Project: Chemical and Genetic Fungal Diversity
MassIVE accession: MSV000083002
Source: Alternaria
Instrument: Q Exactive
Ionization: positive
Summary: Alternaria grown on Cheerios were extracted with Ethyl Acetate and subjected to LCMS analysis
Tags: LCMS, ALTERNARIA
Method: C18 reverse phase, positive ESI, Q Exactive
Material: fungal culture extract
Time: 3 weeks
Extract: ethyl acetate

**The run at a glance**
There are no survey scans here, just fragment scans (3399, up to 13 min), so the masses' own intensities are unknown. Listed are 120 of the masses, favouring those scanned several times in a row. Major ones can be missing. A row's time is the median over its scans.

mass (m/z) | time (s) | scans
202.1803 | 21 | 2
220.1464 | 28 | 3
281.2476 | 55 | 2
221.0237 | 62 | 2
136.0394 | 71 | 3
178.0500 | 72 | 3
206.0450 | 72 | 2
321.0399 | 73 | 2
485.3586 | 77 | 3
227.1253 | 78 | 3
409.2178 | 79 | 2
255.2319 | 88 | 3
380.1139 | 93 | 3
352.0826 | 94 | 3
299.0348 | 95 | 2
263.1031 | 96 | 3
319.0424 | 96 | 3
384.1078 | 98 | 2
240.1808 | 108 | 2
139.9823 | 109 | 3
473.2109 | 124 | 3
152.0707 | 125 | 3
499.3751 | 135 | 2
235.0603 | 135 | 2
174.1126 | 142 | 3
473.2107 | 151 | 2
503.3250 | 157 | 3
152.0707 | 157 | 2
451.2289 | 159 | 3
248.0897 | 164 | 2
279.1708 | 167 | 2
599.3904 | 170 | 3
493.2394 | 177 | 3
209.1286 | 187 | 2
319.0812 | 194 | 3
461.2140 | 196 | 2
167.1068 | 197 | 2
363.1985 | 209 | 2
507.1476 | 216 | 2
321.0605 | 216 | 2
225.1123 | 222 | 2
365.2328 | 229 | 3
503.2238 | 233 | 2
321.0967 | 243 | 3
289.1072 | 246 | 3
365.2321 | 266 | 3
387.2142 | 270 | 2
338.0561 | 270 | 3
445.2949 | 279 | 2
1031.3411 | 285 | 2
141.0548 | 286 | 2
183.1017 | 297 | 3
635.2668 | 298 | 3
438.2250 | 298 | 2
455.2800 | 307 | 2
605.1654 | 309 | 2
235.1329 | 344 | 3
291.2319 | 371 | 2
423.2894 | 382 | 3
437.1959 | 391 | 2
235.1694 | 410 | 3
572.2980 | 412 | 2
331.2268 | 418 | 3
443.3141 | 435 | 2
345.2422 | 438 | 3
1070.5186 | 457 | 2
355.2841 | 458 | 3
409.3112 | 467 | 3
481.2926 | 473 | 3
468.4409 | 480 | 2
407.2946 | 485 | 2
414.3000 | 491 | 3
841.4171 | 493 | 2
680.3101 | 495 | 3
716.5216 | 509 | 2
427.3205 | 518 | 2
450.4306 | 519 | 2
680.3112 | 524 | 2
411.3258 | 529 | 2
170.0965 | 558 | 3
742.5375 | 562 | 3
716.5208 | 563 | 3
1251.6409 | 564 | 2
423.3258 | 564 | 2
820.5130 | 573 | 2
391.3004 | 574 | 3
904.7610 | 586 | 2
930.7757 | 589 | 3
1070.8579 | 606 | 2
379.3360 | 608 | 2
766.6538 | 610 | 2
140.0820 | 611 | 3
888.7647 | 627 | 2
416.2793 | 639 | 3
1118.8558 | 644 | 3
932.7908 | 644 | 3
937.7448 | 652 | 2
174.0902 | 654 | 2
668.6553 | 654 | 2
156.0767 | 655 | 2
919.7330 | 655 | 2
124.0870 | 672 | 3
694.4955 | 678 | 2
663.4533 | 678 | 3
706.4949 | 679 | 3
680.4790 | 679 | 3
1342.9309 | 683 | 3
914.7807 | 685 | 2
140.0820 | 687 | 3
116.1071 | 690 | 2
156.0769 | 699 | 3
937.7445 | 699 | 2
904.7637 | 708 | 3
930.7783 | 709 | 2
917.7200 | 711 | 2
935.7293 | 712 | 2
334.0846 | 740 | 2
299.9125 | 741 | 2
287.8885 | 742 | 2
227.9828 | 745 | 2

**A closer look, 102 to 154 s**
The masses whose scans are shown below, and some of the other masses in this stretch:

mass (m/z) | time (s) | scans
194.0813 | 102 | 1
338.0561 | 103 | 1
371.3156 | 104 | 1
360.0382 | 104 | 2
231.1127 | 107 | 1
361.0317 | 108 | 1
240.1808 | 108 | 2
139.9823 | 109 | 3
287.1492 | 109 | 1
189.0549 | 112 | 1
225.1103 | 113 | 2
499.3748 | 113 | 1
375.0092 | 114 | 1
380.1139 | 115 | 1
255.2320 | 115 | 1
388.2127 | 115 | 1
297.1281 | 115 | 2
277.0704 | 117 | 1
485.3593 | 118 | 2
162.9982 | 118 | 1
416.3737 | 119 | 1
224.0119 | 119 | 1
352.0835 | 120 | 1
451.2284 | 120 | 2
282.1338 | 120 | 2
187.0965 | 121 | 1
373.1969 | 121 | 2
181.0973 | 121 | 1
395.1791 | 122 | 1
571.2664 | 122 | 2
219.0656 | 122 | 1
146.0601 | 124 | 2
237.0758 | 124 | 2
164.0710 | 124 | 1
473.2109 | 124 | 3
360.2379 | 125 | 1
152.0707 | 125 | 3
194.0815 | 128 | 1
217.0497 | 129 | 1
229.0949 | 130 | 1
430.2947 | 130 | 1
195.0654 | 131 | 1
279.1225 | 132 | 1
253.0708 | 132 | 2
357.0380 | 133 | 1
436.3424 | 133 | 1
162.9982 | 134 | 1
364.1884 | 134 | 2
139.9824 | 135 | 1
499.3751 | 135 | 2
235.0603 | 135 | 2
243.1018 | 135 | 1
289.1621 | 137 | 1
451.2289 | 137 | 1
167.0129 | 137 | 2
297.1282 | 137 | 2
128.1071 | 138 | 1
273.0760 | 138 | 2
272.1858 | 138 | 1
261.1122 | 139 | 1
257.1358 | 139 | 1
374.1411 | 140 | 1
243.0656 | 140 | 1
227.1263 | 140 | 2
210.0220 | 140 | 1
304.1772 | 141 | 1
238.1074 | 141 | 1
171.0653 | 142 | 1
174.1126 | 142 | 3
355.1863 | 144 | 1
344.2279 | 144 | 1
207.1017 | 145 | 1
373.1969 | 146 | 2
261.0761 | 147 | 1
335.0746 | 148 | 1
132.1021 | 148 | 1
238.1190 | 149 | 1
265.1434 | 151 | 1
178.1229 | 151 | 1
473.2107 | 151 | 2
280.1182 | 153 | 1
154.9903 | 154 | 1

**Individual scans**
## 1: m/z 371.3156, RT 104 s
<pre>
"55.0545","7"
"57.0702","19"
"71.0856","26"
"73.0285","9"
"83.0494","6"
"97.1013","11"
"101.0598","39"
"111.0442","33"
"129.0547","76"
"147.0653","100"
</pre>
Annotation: Level 2: Di(2-ethylhexyl) adipate | C22H42O4 | [M+H]+ | CCCCC(CC)COC(=O)CCCCC(=O)OCC(CC)CCCC.
Peak assignments: 55.0545: C4H7+; 57.0702: C4H9+ (*CCCC); 71.0856: C5H11+; 101.0598: C5H9O2+; 111.0442: C6H7O2+; 129.0547: C6H9O3+; 147.0653: C6H11O4+

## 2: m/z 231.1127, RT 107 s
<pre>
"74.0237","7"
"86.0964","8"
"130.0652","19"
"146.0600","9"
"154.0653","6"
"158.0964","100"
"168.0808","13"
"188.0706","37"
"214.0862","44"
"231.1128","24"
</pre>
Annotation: C13H14N2O2, seen as [M+H]+. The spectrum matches Tetrahydroharman-3-carboxylic acid, CC1NC(C(=O)O)Cc2c1[nH]c1ccccc21 (MSI level 2). (Alkaloids and derivatives / Harmala alkaloids).
Peak assignments: 74.0237: C2H4NO2+; 130.0652: C9H8N+ indolylmethyl (quinolinium); 146.0600: C9H8NO+ (C4H7NO lost); 154.0653: C11H8N+ (C2H7NO2 lost); 158.0964: C11H12N+ (C2H3NO2 lost); 168.0808: C12H10N+ (CH5NO2 lost); 188.0706: C11H10NO2+ (C2H5N lost); 214.0862: C13H12NO2+ (NH3 lost); 231.1128: C13H15N2O2+ (precursor)

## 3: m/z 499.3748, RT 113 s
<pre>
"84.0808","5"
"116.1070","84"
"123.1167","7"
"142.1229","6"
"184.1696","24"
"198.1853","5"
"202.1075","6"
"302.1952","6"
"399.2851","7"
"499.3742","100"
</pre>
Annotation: Likely formula C27H50N2O6 ([M+H]+, ion C27H51N2O6+). Confidence 0.94.
Peak assignments: 84.0808: C5H10N+; 116.1070: C6H14NO+; 123.1167: C9H15+; 142.1229: C8H16NO+; 184.1696: C11H22NO+; 198.1853: C12H24NO+; 202.1075: C9H16NO4+; 399.2851: C21H39N2O5+; 499.3742: C27H51N2O6+ (precursor)

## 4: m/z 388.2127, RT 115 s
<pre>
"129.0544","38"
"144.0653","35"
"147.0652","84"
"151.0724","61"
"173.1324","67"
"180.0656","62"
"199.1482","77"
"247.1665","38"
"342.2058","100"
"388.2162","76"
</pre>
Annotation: Formula candidates: C22H30NO5+ 0.75. Top candidate: [M+H]+ of C22H29NO5. Assuming C22H30NO5+: fragments: 342.2058 C21H28NO3+, 199.1482 C15H19+, 180.0656 C9H10NO3+, 173.1324 C13H17+, 147.0652 C6H11O4+, 144.0653 C6H10NO3+, 129.0544 C6H9O3+. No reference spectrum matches.

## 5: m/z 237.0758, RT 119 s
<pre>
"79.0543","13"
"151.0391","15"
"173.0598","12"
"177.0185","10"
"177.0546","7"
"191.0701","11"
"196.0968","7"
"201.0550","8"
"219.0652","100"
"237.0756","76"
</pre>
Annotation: Ion formula C12H13O5+; adduct and structure open. Confidence 1.00.
Peak assignments: 79.0543: C6H7+; 151.0391: C8H7O3+ (C4H6O2 lost); 173.0598: C11H9O2+ (CH2O2 + H2O lost); 177.0185: C9H5O4+ (C3H8O lost); 177.0546: C10H9O3+ (C2H4O2 lost); 191.0701: C11H11O3+ (CH2O2 lost); 201.0550: C12H9O3+ (2 H2O lost); 219.0652: C12H11O4+ (H2O lost); 237.0756: C12H13O5+ (precursor)

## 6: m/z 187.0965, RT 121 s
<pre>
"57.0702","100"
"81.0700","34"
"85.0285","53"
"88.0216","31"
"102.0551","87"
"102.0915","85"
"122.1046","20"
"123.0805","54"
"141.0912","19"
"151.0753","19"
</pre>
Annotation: Likely formula C9H14O4 ([M+H]+, ion C9H15O4+). Confidence 0.95.
Peak assignments: 57.0702: C4H9+; 81.0700: C6H9+; 85.0285: C4H5O2+; 123.0805: C8H11O+ (CH2O2 + H2O lost); 141.0912: C8H13O2+ (CH2O2 lost); 151.0753: C9H11O2+ (2 H2O lost)

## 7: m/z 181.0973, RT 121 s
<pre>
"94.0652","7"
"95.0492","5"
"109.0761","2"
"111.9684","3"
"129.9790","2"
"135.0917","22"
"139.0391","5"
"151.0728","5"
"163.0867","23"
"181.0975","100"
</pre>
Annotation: Ion formula C9H13N2O2+; adduct and structure open. Confidence 0.99.
Peak assignments: 94.0652: C6H8N+ (C3H5NO2 lost); 95.0492: C6H7O+ (C3H6N2O lost); 109.0761: C6H9N2+ (C3H4O2 lost); 135.0917: C8H11N2+ (CH2O2 lost); 163.0867: C9H11N2O+ (H2O lost); 181.0975: C9H13N2O2+ (precursor)

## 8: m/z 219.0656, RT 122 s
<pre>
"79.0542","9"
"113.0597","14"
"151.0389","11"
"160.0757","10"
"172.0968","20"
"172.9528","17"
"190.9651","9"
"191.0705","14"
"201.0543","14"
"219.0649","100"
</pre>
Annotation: Losses from the precursor: H2O to 201.0543, CO to 191.0705. Fragments with one fitting formula: 172.0968 C8H14NO3+, 113.0597 C6H9O2+, 79.0542 C6H7+. Formula: undetermined. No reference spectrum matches.

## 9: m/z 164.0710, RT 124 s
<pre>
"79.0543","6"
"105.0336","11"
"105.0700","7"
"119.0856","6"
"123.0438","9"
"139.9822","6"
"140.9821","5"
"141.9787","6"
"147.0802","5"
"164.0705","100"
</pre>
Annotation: Ion formula C9H10NO2+; adduct and structure open. Confidence 0.96.
Peak assignments: 79.0543: C6H7+ (C3H3NO2 lost); 105.0336: C7H5O+ (C2H5NO lost); 105.0700: C8H9+ (CHNO2 lost); 123.0438: C7H7O2+ (C2H3N lost); 164.0705: C9H10NO2+ (precursor)

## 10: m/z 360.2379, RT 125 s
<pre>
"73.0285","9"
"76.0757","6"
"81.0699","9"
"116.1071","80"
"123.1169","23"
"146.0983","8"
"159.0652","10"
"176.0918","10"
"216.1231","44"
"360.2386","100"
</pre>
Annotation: Likely formula C18H33NO6 ([M+H]+, ion C18H34NO6+). Confidence 0.92.
Peak assignments: 73.0285: C3H5O2+; 76.0757: C3H10NO+; 81.0699: C6H9+; 116.1071: C6H14NO+; 123.1169: C9H15+; 159.0652: C7H11O4+; 176.0918: C7H14NO4+; 216.1231: C10H18NO4+; 360.2386: C18H34NO6+ (precursor)

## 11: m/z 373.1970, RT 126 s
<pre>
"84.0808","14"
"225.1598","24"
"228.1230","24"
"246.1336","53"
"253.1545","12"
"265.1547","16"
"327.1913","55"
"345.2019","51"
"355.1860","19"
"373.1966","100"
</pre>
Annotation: Ion formula C17H29N2O7+; adduct and structure open. Confidence 0.99.
Peak assignments: 84.0808: C5H10N+; 225.1598: C12H21N2O2+; 228.1230: C11H18NO4+; 246.1336: C11H20NO5+; 253.1545: C13H21N2O3+; 265.1547: C14H21N2O3+; 327.1913: C16H27N2O5+ (CH2O2 lost); 345.2019: C16H29N2O6+ (CO lost); 355.1860: C17H27N2O6+ (H2O lost); 373.1966: C17H29N2O7+ (precursor)

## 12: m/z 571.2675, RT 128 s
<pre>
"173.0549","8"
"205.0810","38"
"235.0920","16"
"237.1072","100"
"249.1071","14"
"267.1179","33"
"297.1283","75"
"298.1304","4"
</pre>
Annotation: Ion formula C18H36N12NaO8+; adduct and structure open. Confidence 0.98.
Peak assignments: 205.0810: C6H10N6NaO+; 237.1072: C7H14N6NaO2+; 249.1071: C8H14N6NaO2+; 297.1283: C9H18N6NaO4+

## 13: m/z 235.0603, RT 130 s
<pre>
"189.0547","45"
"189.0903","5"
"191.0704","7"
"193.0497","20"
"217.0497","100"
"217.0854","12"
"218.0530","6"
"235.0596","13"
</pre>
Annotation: Ion formula C12H11O5+; adduct and structure open. Confidence 1.00.
Peak assignments: 189.0547: C11H9O3+ (CH2O2 lost); 191.0704: C11H11O3+ (CO2 lost); 193.0497: C10H9O4+ (C2H2O lost); 217.0497: C12H9O4+ (H2O lost); 235.0596: C12H11O5+ (precursor)

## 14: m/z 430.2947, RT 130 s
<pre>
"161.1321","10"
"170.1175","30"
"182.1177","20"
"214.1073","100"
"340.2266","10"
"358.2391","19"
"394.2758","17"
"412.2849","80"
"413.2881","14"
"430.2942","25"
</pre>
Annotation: C26H39NO4, [M+H]+, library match (level 2). SMILES Oc1c(C(=O)C2C3C(C)CC(C)CC3C=CC2C2(C)OC2C)c(O)c(C(C)CC)n1C.
Peak assignments: 161.1321: C12H17+; 170.1175: C9H16NO2+ (*c1c(O)c(C(C)CC)n(C)c1O); 182.1177: C10H16NO2+; 214.1073: C10H16NO4+; 340.2266: C22H30NO2+ (C4H10O2 lost); 412.2849: C26H38NO3+ (H2O lost); 430.2942: C26H40NO4+ (precursor)

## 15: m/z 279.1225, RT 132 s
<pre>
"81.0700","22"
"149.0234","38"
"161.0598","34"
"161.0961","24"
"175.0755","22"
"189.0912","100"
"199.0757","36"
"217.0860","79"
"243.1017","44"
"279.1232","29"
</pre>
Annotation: Likely formula C15H18O5 ([M+H]+, ion C15H19O5+). Confidence 0.92.
Possible structures for C15H18O5 [M+H]+ (probability): 0.31 Cc1cc(O)c2c(c1)C(=O)C1CC(O)C(O)CC1C2O; 0.08 Solanolone, Cc1cc2c(cc1O)C(=O)C(O)C1CCC(O)C(O)C21; 0.08 Dendryol F, Cc1cc(O)c2c(c1)C(=O)C1CCC(O)C(O)C1C2O; 0.53 other
Peak assignments: 81.0700: C6H9+; 149.0234: C8H5O3+; 161.0598: C10H9O2+; 161.0961: C11H13O+; 175.0755: C11H11O2+; 189.0912: C12H13O2+ (C3H6O3 lost); 199.0757: C13H11O2+; 217.0860: C13H13O3+ (C2H6O2 lost); 243.1017: C15H15O3+ (2 H2O lost); 279.1232: C15H19O5+ (precursor)

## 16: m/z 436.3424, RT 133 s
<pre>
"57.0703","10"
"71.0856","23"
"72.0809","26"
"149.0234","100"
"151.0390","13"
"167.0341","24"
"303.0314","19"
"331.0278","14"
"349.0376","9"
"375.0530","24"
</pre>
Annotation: Ion formula C26H46NO4+; adduct and structure open. Confidence 0.97. Likely class: Benzene and substituted derivatives.
Peak assignments: 57.0703: C4H9+; 71.0856: C5H11+; 149.0234: C8H5O3+; 151.0390: C8H7O3+; 167.0341: C8H7O4+

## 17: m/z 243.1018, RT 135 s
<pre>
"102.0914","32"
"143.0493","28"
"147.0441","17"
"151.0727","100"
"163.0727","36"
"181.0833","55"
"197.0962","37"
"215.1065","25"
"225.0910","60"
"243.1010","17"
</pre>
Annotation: Comes out with scan 15, and the two masses fit one molecule, C15H18O5, as [M+H]+ there and [M+H-2H2O]+ here. So this ion is probably C15H15O3+.

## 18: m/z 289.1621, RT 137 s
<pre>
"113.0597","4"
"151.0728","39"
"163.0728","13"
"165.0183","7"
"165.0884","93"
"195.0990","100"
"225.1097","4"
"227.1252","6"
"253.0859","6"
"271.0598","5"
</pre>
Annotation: Likely formula C10H20N6O4 ([M+H]+, ion C10H21N6O4+). Confidence 0.93. Likely class: Organooxygen compounds.
Possible structures for C10H20N6O4 [M+H]+ (probability): 0.50 COCN(CO)c1nc(N)nc(N(COC)COC)n1; 0.13 COCNc1nc(NCOC)nc(N(CO)COC)n1; 0.37 other
Peak assignments: 113.0597: C6H9O2+; 195.0990: C7H11N6O+; 225.1097: C8H13N6O2+; 227.1252: C8H15N6O2+ (C2H6O2 lost)

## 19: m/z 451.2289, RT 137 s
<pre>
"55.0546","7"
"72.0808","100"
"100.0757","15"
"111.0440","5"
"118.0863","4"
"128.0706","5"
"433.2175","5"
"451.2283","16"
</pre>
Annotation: Likely formula C19H34N2O10 ([M+H]+, ion C19H35N2O10+). Confidence 0.81. Likely class: Carboxylic acids and derivatives. Another ion of the same compound would help confirm this.
Peak assignments: 55.0546: C4H7+; 72.0808: C4H10N+; 100.0757: C5H10NO+; 111.0440: C6H7O2+; 118.0863: C5H12NO2+; 128.0706: C6H10NO2+; 433.2175: C19H33N2O9+ (H2O lost); 451.2283: C19H35N2O10+ (precursor)

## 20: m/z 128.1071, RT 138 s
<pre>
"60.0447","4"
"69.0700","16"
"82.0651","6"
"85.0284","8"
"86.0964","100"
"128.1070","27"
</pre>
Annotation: Ion formula C7H14NO+; adduct and structure open. Confidence 1.00.
Possible structures (probability): 0.24 3-Amino-5-methylhexanoic acid, CC(C)CC(N)CC(=O)O as [M+H-H2O]+; 0.05 4-butylazetidin-2-one, CCCCC1CC(=O)N1 as [M+H]+; 0.04 3-Amino-4-methylhexanoic acid, CCC(C)C(N)CC(=O)O as [M+H-H2O]+; 0.03 4-(2-methylpropyl)azetidin-2-one, CC(C)CC1CC(=O)N1 as [M+H]+; 0.64 other
Peak assignments: 60.0447: C2H6NO+ (C5H8 lost); 69.0700: C5H9+ (C2H5NO lost); 82.0651: C5H8N+ (C2H6O lost); 86.0964: C5H12N+ (C2H2O lost); 128.1070: C7H14NO+ (precursor)

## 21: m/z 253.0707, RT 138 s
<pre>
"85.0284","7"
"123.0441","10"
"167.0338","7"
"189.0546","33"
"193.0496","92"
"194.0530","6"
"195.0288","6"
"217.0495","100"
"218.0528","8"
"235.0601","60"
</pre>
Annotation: Likely formula C12H12O6 ([M+H]+, ion C12H13O6+). Confidence 0.99.
Possible structures for C12H12O6 [M+H]+ (probability): 0.12 CC1(O)CC(=O)c2c(CC(=O)O)cc(O)cc2O1 (in silico); 0.88 other
Peak assignments: 85.0284: C4H5O2+; 123.0441: C7H7O2+; 167.0338: C8H7O4+ (C4H6O2 lost); 189.0546: C11H9O3+ (CH2O2 + H2O lost); 193.0496: C10H9O4+ (C2H4O2 lost); 195.0288: C9H7O5+ (C3H6O lost); 217.0495: C12H9O4+ (2 H2O lost); 235.0601: C12H11O5+ (H2O lost)

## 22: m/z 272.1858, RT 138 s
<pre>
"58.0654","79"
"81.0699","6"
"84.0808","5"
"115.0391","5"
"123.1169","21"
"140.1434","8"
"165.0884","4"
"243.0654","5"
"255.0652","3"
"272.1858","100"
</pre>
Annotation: Likely formula C14H25NO4 ([M+H]+, ion C14H26NO4+). Confidence 0.97.
Possible structures for C14H25NO4 [M+H]+ (probability): 0.25 COC(=O)CCC(=O)OC1CC(C)(C)NC(C)(C)C1; 0.23 CC1(C)CC(OC(=O)CCCC(=O)O)CC(C)(C)N1; 0.04 CC(CC(=O)OC1CC(C)(C)NC(C)(C)C1)C(=O)O; 0.48 other
Peak assignments: 58.0654: C3H8N+; 81.0699: C6H9+; 84.0808: C5H10N+; 115.0391: C5H7O3+; 123.1169: C9H15+; 140.1434: C9H18N+; 272.1858: C14H26NO4+ (precursor)

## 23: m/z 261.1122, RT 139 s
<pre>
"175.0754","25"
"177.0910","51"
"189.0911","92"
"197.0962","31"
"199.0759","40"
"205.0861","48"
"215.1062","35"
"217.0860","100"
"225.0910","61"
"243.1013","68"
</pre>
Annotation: Ion formula C15H17O4+; adduct and structure open. Confidence 1.00.
Peak assignments: 175.0754: C11H11O2+ (C4H6O2 lost); 177.0910: C11H13O2+ (C4H4O2 lost); 189.0911: C12H13O2+ (C3H4O2 lost); 197.0962: C14H13O+ (CH2O2 + H2O lost); 199.0759: C13H11O2+ (C2H6O2 lost); 205.0861: C12H13O3+ (C3H4O lost); 215.1062: C14H15O2+ (CH2O2 lost); 217.0860: C13H13O3+ (C2H4O lost); 225.0910: C15H13O2+ (2 H2O lost); 243.1013: C15H15O3+ (H2O lost)

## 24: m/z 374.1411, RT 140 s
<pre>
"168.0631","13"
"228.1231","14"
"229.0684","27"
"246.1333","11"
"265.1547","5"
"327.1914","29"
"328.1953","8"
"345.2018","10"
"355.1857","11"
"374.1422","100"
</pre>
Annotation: Formula: undetermined. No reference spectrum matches.

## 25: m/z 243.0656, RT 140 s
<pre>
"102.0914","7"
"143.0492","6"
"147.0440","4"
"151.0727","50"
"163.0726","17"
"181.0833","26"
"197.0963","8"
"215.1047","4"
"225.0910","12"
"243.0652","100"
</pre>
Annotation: Fragments with one fitting formula: 102.0914 C5H12NO+. Formula: undetermined. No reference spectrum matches.

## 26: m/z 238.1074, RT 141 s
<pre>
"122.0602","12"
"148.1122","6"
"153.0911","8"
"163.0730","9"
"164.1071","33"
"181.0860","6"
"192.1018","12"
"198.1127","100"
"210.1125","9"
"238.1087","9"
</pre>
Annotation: Ion formula C12H16NO4+; adduct and structure open. Confidence 0.98.
Peak assignments: 122.0602: C7H8NO+; 148.1122: C10H14N+ (C2H2O4 lost); 153.0911: C9H13O2+ (C3H3NO2 lost); 164.1071: C10H14NO+ (C2H2O3 lost); 181.0860: C10H13O3+ (C2H3NO lost); 192.1018: C11H14NO2+ (CH2O2 lost); 210.1125: C11H16NO3+ (CO lost); 238.1087: C12H16NO4+ (precursor)

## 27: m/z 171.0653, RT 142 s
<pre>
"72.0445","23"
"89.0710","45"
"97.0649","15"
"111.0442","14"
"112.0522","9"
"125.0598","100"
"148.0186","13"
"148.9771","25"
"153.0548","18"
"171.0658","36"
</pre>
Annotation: Likely formula C8H10O4 ([M+H]+, ion C8H11O4+). Confidence 0.99.
Possible structures for C8H10O4 [M+H]+ (probability): 0.15 Penicillic acid, C=C(C)C(=O)C(=CC(=O)O)OC; 0.06 5-hydroxy-4-methoxy-5-prop-1-en-2-ylfuran-2-one, C=C(C)C1(O)OC(=O)C=C1OC; 0.79 other
Peak assignments: 97.0649: C6H9O+ (C2H2O3 lost); 111.0442: C6H7O2+ (C2H4O2 lost); 125.0598: C7H9O2+ (CH2O2 lost); 153.0548: C8H9O3+ (H2O lost); 171.0658: C8H11O4+ (precursor)

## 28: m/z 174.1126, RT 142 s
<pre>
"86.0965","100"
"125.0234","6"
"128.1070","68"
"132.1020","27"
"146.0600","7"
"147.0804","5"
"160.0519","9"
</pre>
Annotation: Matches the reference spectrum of N-acetyl-l-leucine. Formula C8H15NO3, ion [M+H]+, structure CC(=O)NC(CC(C)C)C(=O)O. Ambiguous: N-Acetyl-D-allo-isoleucine (CCC(C)C(N=C(C)O)C(=O)O) fits too. Class: Carboxylic acids and derivatives.
Peak assignments: 86.0965: C5H12N+ (C3H4O3 lost); 128.1070: C7H14NO+ (CH2O2 lost); 132.1020: C6H14NO2+ (C2H2O lost)

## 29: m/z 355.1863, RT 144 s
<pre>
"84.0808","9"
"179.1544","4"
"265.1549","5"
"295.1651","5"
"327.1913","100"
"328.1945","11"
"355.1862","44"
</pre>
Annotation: Ion formula C17H27N2O6+; adduct and structure open. Confidence 0.99.
Peak assignments: 84.0808: C5H10N+; 179.1544: C11H19N2+; 265.1549: C14H21N2O3+ (C3H6O3 lost); 295.1651: C15H23N2O4+ (C2H4O2 lost); 327.1913: C16H27N2O5+ (CO lost); 355.1862: C17H27N2O6+ (precursor)

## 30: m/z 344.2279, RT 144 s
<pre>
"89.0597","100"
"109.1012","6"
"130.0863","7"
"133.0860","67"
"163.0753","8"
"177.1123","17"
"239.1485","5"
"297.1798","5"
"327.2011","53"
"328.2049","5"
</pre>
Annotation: Best structure, with high confidence: heptaethylene glycol, OCCOCCOCCOCCOCCOCCOCCO (C14H30O8, [M+NH4]+). Confidence 0.94.
Possible structures for C14H30O8 [M+NH4]+ (probability): 0.94 heptaethylene glycol, OCCOCCOCCOCCOCCOCCOCCO; 0.06 other
Peak assignments: 89.0597: C4H9O2+ (*CCOCCO); 109.1012: C8H13+; 133.0860: C6H13O3+ (*CCOCCOCCO); 163.0753: C10H11O2+; 177.1123: C8H17O4+ (*CCOCCOCCOCCO); 239.1485: C10H23O6+ (*OCCOCCOCCOCCOCCO); 327.2011: C14H31O8+ (NH3 lost)

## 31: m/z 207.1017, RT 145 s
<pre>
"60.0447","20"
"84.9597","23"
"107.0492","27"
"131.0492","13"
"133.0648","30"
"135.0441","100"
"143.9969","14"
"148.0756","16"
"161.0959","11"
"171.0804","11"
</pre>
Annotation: Ion formula C12H15O3+; adduct and structure open. Confidence 0.99.
Peak assignments: 107.0492: C7H7O+; 131.0492: C9H7O+ (C3H8O2 lost); 133.0648: C9H9O+ (C3H6O2 lost); 135.0441: C8H7O2+ (C4H8O lost); 161.0959: C11H13O+ (CH2O2 lost); 171.0804: C12H11O+ (2 H2O lost)

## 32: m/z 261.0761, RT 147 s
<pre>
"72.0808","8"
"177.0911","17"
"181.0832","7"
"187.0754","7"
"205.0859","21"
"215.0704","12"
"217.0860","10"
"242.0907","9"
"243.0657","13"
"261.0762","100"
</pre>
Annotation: Ion formula C14H13O5+; adduct and structure open. Confidence 0.97.
Peak assignments: 177.0911: C11H13O2+ (C3O3 lost); 187.0754: C12H11O2+ (C2H2O3 lost); 205.0859: C12H13O3+ (C2O2 lost); 215.0704: C13H11O3+ (CH2O2 lost); 217.0860: C13H13O3+ (CO2 lost); 243.0657: C14H11O4+ (H2O lost); 261.0762: C14H13O5+ (precursor)

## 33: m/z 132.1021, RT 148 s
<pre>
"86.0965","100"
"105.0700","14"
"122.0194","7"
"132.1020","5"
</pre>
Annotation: Likely formula C6H13NO2 ([M+H]+, ion C6H14NO2+). Confidence 1.00. Likely class: Carboxylic acids and derivatives.
Possible structures for C6H13NO2 [M+H]+ (probability): 0.15 Leucine, CC(C)CC(N)C(=O)O; 0.04 Isoleucine, CCC(C)C(N)C(=O)O; 0.04 Norleucine, CCCCC(N)C(=O)O; 0.77 other
Peak assignments: 86.0965: C5H12N+ (CH2O2 lost); 132.1020: C6H14NO2+ (precursor)

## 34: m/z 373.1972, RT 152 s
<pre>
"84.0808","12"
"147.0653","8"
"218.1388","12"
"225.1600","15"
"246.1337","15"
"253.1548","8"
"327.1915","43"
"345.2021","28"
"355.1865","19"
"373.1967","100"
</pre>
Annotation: Likely formula C17H28N2O7 ([M+H]+, ion C17H29N2O7+). Confidence 0.90.
Peak assignments: 84.0808: C5H10N+; 147.0653: C6H11O4+; 218.1388: C10H20NO4+; 225.1600: C12H21N2O2+; 246.1337: C11H20NO5+; 253.1548: C13H21N2O3+; 327.1915: C16H27N2O5+ (CH2O2 lost); 345.2021: C16H29N2O6+ (CO lost); 355.1865: C17H27N2O6+ (H2O lost); 373.1967: C17H29N2O7+ (precursor)

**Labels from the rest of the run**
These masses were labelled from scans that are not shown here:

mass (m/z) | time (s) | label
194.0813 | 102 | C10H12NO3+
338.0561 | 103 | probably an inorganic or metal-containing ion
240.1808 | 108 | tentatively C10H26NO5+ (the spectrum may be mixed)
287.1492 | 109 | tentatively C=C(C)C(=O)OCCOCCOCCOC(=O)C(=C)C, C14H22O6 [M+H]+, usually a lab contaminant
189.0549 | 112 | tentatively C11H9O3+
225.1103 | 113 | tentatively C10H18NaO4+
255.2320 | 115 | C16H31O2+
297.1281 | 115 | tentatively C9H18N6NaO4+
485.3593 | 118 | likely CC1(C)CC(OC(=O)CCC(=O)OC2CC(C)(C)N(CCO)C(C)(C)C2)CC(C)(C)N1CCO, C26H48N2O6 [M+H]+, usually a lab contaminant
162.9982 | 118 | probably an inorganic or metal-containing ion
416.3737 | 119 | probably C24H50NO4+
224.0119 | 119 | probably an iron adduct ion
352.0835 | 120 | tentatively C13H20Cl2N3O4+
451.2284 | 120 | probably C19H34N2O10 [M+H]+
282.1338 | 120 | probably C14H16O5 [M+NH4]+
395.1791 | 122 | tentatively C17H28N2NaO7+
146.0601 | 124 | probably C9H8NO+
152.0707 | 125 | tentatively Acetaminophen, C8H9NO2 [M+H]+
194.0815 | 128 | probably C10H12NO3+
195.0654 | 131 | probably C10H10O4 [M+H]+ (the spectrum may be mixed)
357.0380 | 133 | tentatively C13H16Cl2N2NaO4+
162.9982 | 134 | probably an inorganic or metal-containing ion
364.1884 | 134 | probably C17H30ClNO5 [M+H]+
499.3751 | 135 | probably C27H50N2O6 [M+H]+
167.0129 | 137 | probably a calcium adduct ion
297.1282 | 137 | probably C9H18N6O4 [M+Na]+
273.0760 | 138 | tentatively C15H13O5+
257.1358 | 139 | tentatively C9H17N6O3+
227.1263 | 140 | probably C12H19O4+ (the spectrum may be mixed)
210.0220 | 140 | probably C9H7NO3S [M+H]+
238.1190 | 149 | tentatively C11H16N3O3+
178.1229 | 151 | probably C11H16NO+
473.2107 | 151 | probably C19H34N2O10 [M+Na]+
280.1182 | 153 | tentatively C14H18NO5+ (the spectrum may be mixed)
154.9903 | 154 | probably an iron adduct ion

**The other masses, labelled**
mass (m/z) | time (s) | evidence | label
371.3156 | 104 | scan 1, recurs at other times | putatively Di(2-ethylhexyl) adipate, C22H42O4 [M+H]+, usually a lab contaminant (perhaps background, or a peak's tail)
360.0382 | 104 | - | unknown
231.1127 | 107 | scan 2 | putatively Tetrahydroharman-3-carboxylic acid, C13H14N2O2 [M+H]+
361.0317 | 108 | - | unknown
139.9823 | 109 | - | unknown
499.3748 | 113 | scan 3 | probably C27H50N2O6 [M+H]+
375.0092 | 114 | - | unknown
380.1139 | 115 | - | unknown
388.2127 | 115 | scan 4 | unknown
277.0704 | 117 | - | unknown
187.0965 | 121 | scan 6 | probably C9H14O4 [M+H]+
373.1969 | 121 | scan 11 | C17H29N2O7+
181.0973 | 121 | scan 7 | C9H13N2O2+
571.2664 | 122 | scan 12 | C18H36N12NaO8+
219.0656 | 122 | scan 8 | unknown
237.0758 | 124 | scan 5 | C12H13O5+
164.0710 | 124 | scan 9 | C9H10NO2+
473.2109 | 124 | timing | probably [M+Na]+ of the molecule that gives 451.2284 (C19H34N2O10)
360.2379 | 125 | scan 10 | probably C18H33NO6 [M+H]+
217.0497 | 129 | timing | probably [M+H-2H2O]+ of the molecule that gives 253.0708 (C12H12O6)
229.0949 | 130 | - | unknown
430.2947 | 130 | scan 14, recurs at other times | putatively CCC(C)c1c(O)c(C(=O)C2C3C(C)CC(C)CC3C=CC2C2(C)OC2C)c(O)n1C, C26H39NO4 [M+H]+ (perhaps background, or a peak's tail)
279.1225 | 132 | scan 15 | probably C15H18O5 [M+H]+
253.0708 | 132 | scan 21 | probably C12H12O6 [M+H]+
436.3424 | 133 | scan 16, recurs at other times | C26H46NO4+ (perhaps background, or a peak's tail)
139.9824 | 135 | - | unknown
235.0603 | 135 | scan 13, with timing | probably [M+H-H2O]+ of the molecule that gives 253.0708 (C12H12O6)
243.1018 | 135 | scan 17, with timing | probably [M+H-2H2O]+ of the molecule that gives 279.1225 (C15H18O5)
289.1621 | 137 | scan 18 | probably C10H20N6O4 [M+H]+
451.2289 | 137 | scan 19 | probably C19H34N2O10 [M+H]+
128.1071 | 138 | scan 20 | C7H14NO+
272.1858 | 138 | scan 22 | probably C14H25NO4 [M+H]+
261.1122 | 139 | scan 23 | C15H17O4+
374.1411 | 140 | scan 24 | unknown
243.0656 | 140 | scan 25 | unknown
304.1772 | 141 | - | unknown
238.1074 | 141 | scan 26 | C12H16NO4+
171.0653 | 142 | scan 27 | probably C8H10O4 [M+H]+
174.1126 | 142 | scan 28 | putatively N-acetyl-l-leucine or an isomer, C8H15NO3 [M+H]+
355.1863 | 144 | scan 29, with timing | probably [M+H-H2O]+ of the molecule that gives 373.1969 (C17H28N2O7)
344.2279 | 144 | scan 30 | heptaethylene glycol, C14H30O8 [M+NH4]+, usually a lab contaminant
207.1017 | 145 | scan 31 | C12H15O3+
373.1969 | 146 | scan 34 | probably C17H28N2O7 [M+H]+
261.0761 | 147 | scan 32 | C14H13O5+
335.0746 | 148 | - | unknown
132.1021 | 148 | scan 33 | probably C6H13NO2 [M+H]+
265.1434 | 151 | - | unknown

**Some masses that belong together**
- At 120 s, 2 masses probably come from one molecule, C19H34N2O10: 451.2284 [M+H]+ and 473.2109 [M+Na]+.
- At 132 s, 2 masses probably come from one molecule, C15H18O5: 279.1225 [M+H]+ and 243.1018 [M+H-2H2O]+.
- At 132 s, 3 masses probably come from one molecule, C12H12O6: 253.0708 [M+H]+, 235.0603 [M+H-H2O]+ and 217.0497 [M+H-2H2O]+.
- At 146 s, 2 masses probably come from one molecule, C17H28N2O7: 373.1969 [M+H]+ and 355.1863 [M+H-H2O]+.